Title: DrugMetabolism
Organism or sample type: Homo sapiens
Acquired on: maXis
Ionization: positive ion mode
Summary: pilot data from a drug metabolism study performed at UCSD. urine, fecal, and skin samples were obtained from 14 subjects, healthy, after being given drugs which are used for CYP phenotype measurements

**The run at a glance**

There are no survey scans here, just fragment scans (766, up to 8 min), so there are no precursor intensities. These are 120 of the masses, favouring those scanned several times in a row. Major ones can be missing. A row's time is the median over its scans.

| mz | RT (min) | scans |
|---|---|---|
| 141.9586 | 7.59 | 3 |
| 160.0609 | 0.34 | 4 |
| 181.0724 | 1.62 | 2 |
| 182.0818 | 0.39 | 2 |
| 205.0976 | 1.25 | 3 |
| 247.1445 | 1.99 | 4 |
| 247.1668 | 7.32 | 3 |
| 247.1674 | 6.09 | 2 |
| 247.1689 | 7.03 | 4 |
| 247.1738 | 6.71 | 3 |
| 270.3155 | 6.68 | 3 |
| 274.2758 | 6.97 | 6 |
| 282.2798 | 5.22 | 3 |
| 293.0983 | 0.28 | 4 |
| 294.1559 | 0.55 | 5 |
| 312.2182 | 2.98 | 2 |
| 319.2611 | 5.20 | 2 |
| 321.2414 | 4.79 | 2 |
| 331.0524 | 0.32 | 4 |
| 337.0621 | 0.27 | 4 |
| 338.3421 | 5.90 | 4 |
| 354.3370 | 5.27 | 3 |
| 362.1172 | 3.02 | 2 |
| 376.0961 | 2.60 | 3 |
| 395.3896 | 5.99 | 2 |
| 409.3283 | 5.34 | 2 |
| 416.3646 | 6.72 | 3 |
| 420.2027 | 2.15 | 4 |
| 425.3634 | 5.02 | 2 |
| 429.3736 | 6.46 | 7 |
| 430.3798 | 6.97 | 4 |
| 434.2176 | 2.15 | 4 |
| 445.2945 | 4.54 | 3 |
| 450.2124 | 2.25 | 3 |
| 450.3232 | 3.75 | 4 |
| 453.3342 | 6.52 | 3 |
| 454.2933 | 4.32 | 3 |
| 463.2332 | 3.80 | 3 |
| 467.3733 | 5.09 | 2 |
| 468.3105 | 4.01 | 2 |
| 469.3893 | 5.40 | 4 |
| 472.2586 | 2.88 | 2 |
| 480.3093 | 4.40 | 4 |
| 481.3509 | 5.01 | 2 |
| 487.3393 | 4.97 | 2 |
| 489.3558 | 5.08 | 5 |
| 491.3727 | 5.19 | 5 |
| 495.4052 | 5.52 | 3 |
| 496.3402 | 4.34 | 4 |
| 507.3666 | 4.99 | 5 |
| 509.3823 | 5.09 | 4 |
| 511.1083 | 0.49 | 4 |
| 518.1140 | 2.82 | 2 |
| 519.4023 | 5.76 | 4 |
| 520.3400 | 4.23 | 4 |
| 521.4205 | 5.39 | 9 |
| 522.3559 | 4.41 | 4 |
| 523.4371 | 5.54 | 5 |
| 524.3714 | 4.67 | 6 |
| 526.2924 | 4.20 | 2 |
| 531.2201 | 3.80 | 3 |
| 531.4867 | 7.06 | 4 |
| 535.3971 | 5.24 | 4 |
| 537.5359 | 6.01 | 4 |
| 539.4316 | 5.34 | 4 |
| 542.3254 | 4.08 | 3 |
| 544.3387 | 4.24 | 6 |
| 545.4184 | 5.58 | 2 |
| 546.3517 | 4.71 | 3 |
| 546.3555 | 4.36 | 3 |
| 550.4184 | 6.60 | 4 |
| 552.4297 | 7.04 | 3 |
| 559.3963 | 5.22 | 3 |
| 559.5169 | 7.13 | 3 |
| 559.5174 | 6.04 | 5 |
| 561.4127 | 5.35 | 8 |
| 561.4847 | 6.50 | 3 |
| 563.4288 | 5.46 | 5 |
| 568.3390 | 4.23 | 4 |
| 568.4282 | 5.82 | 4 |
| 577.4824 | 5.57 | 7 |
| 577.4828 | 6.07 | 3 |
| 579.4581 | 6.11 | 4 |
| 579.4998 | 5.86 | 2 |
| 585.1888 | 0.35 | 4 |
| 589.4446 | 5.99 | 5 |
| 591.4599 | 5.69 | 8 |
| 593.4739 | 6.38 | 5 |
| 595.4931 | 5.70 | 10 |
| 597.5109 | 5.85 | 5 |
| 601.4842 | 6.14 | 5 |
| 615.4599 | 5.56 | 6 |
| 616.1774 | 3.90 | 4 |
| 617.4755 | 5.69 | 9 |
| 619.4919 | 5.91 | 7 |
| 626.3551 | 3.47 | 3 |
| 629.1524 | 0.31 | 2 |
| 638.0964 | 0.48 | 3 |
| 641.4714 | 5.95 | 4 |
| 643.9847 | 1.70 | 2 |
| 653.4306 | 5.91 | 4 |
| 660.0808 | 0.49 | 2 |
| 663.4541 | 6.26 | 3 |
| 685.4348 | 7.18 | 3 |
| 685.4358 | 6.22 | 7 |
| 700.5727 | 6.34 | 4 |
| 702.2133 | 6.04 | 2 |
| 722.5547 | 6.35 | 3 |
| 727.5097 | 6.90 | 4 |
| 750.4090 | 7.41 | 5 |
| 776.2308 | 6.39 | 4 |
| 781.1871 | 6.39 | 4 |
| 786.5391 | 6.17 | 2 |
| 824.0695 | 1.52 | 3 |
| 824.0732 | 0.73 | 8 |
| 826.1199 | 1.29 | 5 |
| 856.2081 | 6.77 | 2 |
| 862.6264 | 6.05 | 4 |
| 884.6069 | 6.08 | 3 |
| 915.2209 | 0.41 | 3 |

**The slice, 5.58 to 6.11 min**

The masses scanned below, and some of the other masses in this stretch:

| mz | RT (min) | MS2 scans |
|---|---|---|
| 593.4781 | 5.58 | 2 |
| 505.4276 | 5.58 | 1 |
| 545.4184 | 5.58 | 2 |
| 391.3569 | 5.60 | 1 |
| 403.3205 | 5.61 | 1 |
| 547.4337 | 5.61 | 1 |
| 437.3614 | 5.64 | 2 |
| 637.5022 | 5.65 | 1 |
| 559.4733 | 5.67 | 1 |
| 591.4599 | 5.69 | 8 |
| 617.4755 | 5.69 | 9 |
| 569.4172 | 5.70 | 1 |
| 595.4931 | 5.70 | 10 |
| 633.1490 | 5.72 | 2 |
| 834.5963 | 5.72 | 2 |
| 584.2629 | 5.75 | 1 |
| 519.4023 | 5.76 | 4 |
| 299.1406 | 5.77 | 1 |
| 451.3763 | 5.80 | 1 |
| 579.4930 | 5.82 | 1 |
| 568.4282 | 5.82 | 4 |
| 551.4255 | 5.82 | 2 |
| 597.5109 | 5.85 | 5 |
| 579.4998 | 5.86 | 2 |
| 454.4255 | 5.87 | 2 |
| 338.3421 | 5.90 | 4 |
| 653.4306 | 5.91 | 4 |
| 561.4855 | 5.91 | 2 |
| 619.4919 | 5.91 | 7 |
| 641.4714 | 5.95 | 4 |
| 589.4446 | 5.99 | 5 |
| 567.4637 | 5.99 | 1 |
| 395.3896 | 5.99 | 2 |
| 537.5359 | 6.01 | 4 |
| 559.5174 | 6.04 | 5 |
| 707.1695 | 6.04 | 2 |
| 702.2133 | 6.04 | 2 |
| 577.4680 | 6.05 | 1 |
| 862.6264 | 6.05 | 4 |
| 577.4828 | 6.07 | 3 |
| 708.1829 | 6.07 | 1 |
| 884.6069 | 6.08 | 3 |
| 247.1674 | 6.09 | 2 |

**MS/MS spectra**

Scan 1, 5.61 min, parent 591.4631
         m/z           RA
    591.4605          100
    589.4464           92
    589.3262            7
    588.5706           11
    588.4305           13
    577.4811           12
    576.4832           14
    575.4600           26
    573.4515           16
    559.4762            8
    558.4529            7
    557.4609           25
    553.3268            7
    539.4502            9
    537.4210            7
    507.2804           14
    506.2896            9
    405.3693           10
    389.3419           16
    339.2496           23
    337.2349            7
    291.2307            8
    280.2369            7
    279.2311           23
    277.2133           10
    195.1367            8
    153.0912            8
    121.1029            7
Precursor loses H2O to 573.4515. Fragment formulas: 573.4515 C36H61O5+, 389.3419 C26H45O2+, 291.2307 C19H31O2+, 279.2311 C18H31O2+, 153.0912 C9H13O2+. Best ion formula, uncertain: C36H63O6+.

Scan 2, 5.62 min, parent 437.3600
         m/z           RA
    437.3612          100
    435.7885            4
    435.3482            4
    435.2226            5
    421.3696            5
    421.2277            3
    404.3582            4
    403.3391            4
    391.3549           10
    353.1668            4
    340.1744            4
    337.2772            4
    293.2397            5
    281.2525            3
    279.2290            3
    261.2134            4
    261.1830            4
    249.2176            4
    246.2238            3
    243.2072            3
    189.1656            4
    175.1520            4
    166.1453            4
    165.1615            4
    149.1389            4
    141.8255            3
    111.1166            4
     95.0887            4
Precursor loses CH2O2 to 391.3549. Best ion formula, uncertain: C27H49O4+. This scan alone may not settle the call.

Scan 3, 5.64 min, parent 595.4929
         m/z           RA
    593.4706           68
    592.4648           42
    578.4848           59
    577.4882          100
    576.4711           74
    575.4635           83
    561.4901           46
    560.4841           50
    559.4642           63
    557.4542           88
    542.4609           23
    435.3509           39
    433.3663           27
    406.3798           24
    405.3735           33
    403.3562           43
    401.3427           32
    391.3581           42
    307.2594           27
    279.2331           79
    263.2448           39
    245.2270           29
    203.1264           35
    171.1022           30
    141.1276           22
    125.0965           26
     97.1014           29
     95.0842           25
Composition C36H67O6+; not identified further. This scan alone may not settle the call.

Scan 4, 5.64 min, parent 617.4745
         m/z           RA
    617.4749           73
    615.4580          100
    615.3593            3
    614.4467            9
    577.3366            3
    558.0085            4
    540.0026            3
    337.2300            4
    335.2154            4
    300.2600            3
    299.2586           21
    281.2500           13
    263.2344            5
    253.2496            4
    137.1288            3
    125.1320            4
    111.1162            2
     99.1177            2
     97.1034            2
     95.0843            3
Best ion formula, uncertain: C36H66NaO6+. This scan alone may not settle the call.

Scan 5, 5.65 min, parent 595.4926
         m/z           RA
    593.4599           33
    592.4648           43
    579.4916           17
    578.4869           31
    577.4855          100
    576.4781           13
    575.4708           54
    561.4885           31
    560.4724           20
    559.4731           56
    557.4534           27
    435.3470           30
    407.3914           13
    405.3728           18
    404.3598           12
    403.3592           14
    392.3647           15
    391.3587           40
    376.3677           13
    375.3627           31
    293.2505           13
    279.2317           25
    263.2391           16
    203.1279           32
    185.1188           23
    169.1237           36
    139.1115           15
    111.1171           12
Peaks explained: 577.4855 C36H65O5+, 559.4731 C36H63O4+, 391.3587 C26H47O2+, 203.1279 C10H19O4+. Best ion formula, uncertain: C36H67O6+.

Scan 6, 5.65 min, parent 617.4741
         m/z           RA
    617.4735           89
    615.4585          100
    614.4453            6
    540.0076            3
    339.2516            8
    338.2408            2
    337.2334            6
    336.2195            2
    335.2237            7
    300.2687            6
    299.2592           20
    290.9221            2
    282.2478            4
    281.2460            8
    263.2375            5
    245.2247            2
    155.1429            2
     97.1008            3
Best ion formula, uncertain: C36H66NaO6+. This scan alone may not settle the call.

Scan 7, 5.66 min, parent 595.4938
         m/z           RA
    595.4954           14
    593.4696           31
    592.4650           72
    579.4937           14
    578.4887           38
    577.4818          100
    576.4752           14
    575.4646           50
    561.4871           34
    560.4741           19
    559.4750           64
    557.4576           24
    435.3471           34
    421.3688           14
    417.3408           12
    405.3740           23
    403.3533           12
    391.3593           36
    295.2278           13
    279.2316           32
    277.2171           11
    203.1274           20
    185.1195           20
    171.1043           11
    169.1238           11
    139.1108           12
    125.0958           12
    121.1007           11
Precursor loses H2O to 577.4818, 2 H2O to 559.4750. Assigned product ions: 577.4818 C36H65O5+, 559.4750 C36H63O4+, 391.3593 C26H47O2+. Best ion formula, uncertain: C36H67O6+.

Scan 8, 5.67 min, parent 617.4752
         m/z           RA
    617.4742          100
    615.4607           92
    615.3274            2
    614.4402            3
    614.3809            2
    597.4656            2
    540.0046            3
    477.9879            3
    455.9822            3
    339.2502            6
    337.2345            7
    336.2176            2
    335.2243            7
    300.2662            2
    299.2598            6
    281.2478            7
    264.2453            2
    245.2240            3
Fragment formulas: 339.2502 C18H36NaO4+, 337.2345 C18H34NaO4+, 299.2598 C18H35O3+, 281.2478 C18H33O2+. Best ion formula, uncertain: C36H66NaO6+.

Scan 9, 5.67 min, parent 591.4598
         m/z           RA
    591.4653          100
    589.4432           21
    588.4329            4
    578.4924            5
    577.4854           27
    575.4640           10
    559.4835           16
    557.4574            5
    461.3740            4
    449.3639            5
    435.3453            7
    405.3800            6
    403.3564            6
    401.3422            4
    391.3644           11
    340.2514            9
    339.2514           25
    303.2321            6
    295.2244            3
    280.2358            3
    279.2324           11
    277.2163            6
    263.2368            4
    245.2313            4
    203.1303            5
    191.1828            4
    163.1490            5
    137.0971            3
Best ion formula, uncertain: C36H63O6+. This scan alone may not settle the call.

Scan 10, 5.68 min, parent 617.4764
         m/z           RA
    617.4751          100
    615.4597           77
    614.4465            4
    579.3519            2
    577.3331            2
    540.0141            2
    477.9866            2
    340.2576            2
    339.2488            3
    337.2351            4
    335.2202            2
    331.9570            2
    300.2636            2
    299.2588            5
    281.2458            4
Fragments: 339.2488 C18H36NaO4+, 337.2351 C18H34NaO4+, 299.2588 C18H35O3+, 281.2458 C16H34NaO2+. Ion C36H66NaO6+, likely [M+Na]+ of C36H66O6; structure open.

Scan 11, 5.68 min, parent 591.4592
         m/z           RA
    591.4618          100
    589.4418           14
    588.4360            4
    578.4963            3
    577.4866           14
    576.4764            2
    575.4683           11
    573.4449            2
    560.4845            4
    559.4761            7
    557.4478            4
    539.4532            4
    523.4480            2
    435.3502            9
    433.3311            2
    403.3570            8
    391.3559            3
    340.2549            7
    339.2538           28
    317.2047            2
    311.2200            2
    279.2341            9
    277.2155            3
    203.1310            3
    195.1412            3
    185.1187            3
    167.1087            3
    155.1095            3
Best ion formula, uncertain: C36H63O6+. This scan alone may not settle the call.

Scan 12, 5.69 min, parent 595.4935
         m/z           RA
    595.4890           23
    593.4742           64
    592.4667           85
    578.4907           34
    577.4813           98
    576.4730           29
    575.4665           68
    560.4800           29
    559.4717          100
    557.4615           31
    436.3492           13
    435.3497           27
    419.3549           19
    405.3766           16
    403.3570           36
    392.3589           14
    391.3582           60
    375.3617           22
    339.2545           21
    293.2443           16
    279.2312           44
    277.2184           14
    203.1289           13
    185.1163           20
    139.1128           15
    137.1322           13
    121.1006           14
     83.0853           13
Comes out with scan 10, and together they fit one molecule, C36H66O6, as [M+Na]+ there and [M+H]+ here. That would make the ion C36H67O6+.

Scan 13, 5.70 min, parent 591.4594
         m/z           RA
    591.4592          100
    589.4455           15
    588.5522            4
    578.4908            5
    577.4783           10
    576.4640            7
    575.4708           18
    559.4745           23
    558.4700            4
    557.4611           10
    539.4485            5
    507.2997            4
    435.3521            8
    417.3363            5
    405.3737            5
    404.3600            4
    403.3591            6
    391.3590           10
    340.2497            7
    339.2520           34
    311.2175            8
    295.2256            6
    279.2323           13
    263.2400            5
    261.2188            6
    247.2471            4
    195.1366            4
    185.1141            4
Best ion formula, uncertain: C36H63O6+. This scan alone may not settle the call.

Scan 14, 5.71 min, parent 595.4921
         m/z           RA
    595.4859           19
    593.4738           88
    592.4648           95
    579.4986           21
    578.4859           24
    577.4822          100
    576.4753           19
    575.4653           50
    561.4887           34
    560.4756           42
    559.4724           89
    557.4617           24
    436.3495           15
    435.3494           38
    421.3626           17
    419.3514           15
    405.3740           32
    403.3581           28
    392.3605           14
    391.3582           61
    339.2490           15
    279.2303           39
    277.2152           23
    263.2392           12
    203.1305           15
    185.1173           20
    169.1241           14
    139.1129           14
Elutes with scan 10, and together they fit one molecule, C36H66O6, as [M+Na]+ there and [M+H]+ here. The ion is then C36H67O6+.

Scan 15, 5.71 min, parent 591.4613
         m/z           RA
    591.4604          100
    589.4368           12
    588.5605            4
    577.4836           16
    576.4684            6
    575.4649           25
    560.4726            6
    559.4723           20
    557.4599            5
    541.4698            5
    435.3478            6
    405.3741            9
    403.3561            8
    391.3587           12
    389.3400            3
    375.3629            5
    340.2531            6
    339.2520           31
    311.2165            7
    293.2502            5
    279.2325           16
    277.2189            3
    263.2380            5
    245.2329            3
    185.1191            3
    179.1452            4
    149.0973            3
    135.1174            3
Best ion formula, uncertain: C36H63O6+. This scan alone may not settle the call.

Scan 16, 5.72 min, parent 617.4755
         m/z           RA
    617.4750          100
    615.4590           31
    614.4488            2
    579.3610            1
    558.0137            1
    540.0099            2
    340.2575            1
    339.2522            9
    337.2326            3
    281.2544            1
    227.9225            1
Ion C36H66NaO6+, likely [M+Na]+ of C36H66O6; structure open.

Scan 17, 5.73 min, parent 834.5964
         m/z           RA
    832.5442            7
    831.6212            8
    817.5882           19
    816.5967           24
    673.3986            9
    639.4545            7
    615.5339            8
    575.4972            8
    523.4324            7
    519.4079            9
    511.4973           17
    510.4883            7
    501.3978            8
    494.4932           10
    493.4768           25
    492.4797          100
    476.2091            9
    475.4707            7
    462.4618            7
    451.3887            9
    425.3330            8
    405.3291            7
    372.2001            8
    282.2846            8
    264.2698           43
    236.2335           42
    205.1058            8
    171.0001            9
Assigned product ions: 492.4797 C32H62NO2+, 264.2698 C18H34N+. Ion C44H84NO13+, likely [M+H]+ of C44H83NO13; structure open. Class: Sphingolipids.

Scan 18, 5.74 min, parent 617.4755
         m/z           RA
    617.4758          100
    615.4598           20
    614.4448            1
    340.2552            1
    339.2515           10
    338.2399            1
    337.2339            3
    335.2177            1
Peaks explained: 337.2339 C18H34NaO4+, 335.2177 C18H32NaO4+. Ion C36H66NaO6+, likely [M+Na]+ of C36H66O6; structure open.

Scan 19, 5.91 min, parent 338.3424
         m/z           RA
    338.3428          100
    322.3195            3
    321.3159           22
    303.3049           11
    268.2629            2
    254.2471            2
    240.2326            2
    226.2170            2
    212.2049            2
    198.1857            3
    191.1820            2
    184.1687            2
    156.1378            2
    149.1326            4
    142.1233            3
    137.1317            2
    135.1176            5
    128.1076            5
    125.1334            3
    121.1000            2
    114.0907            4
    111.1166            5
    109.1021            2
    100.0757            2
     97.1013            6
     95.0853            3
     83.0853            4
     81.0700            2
Fragment formulas: 321.3159 C22H41O+, 303.3049 C22H39+, 97.1013 C7H13+. C22H43NO, seen as [M+H]+: FA 22:1 amide. Compound class: fatty acid amide.

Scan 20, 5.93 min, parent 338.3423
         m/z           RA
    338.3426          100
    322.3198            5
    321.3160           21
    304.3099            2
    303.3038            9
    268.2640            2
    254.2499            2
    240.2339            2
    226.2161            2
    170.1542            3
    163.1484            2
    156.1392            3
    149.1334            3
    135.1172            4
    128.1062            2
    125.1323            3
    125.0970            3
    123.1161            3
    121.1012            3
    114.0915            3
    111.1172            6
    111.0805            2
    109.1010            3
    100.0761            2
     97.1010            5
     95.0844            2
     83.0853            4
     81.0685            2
Lipid FA 22:1 amide (C22H43NO, [M+H]+), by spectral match. Double-bond position and branching are not determined. Belongs to fatty acid amide.

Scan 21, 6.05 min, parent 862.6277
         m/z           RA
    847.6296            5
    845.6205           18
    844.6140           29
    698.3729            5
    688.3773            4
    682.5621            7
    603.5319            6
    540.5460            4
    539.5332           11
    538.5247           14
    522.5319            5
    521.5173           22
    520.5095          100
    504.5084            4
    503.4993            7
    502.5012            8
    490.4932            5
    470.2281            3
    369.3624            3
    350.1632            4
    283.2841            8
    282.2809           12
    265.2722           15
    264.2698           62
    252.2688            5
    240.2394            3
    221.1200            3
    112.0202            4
Fragment formulas: 844.6140 C46H86NO12+, 520.5095 C34H66NO2+, 264.2698 C18H34N+. Tentative: Hex2Cer 18:1;O2/16:0 (C46H87NO13, [M+H]+). Compound class: dihexosylceramide.

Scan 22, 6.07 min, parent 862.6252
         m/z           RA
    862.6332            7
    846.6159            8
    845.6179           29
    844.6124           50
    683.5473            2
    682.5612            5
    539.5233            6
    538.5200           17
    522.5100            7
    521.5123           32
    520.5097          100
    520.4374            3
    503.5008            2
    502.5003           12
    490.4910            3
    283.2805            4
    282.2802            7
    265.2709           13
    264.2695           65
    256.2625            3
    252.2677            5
C46H87NO13, seen as [M+H]+: Hex2Cer 18:1;O2/16:0. Double-bond positions are not determined. (dihexosylceramide)

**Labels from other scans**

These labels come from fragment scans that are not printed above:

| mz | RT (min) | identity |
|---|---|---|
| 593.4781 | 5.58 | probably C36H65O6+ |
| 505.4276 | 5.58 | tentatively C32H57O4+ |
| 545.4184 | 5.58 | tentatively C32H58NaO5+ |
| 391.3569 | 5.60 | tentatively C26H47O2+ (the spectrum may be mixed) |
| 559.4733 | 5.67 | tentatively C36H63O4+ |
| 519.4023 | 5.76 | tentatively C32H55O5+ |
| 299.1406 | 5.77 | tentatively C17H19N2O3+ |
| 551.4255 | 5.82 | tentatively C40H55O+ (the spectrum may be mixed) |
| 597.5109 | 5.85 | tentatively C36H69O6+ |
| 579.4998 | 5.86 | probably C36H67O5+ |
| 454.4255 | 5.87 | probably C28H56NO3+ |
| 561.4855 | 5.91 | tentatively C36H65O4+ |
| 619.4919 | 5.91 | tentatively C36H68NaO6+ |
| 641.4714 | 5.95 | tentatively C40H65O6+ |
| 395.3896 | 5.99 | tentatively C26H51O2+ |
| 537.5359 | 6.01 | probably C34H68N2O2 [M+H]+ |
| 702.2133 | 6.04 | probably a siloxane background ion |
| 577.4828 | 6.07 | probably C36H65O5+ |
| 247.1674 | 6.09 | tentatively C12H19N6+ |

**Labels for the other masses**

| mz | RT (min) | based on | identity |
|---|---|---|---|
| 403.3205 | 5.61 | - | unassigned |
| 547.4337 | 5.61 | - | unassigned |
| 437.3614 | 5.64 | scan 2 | tentatively C27H49O4+ |
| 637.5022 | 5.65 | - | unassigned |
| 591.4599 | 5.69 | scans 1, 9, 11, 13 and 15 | tentatively C36H63O6+ |
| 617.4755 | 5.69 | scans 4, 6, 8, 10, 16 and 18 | probably C36H66O6 [M+Na]+ |
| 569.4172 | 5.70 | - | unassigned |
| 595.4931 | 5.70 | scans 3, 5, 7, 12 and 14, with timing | probably [M+H]+ of the molecule that gives 617.4755 (C36H66O6) |
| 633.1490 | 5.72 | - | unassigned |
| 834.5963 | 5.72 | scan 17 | probably C44H83NO13 [M+H]+ |
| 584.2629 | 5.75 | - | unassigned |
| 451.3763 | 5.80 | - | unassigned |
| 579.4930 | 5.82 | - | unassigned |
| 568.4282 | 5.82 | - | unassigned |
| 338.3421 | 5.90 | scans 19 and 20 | putatively FA 22:1 amide, C22H43NO [M+H]+, usually a lab contaminant |
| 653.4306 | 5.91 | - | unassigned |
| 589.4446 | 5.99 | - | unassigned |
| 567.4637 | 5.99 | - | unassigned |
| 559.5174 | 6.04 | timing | probably [M+Na]+ of the molecule that gives 537.5359 (C34H68N2O2) |
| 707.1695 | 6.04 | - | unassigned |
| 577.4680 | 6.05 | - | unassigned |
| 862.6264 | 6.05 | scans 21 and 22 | putatively Hex2Cer 18:1;O2/16:0, C46H87NO13 [M+H]+ |
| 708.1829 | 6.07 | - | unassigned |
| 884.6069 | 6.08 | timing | probably [M+Na]+ of the molecule that gives 862.6264 (putatively Hex2Cer 18:1;O2/16:0) |

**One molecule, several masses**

- At 5.69 min, 2 masses probably come from one molecule, C36H66O6: 617.4755 [M+Na]+ and 595.4931 [M+H]+.
- At 6.01 min, 2 masses probably come from one molecule, C34H68N2O2: 537.5359 [M+H]+ and 559.5174 [M+Na]+.
- At 6.05 min, 2 masses probably come from one molecule, putatively Hex2Cer 18:1;O2/16:0 (C46H87NO13): 862.6264 [M+H]+ and 884.6069 [M+Na]+.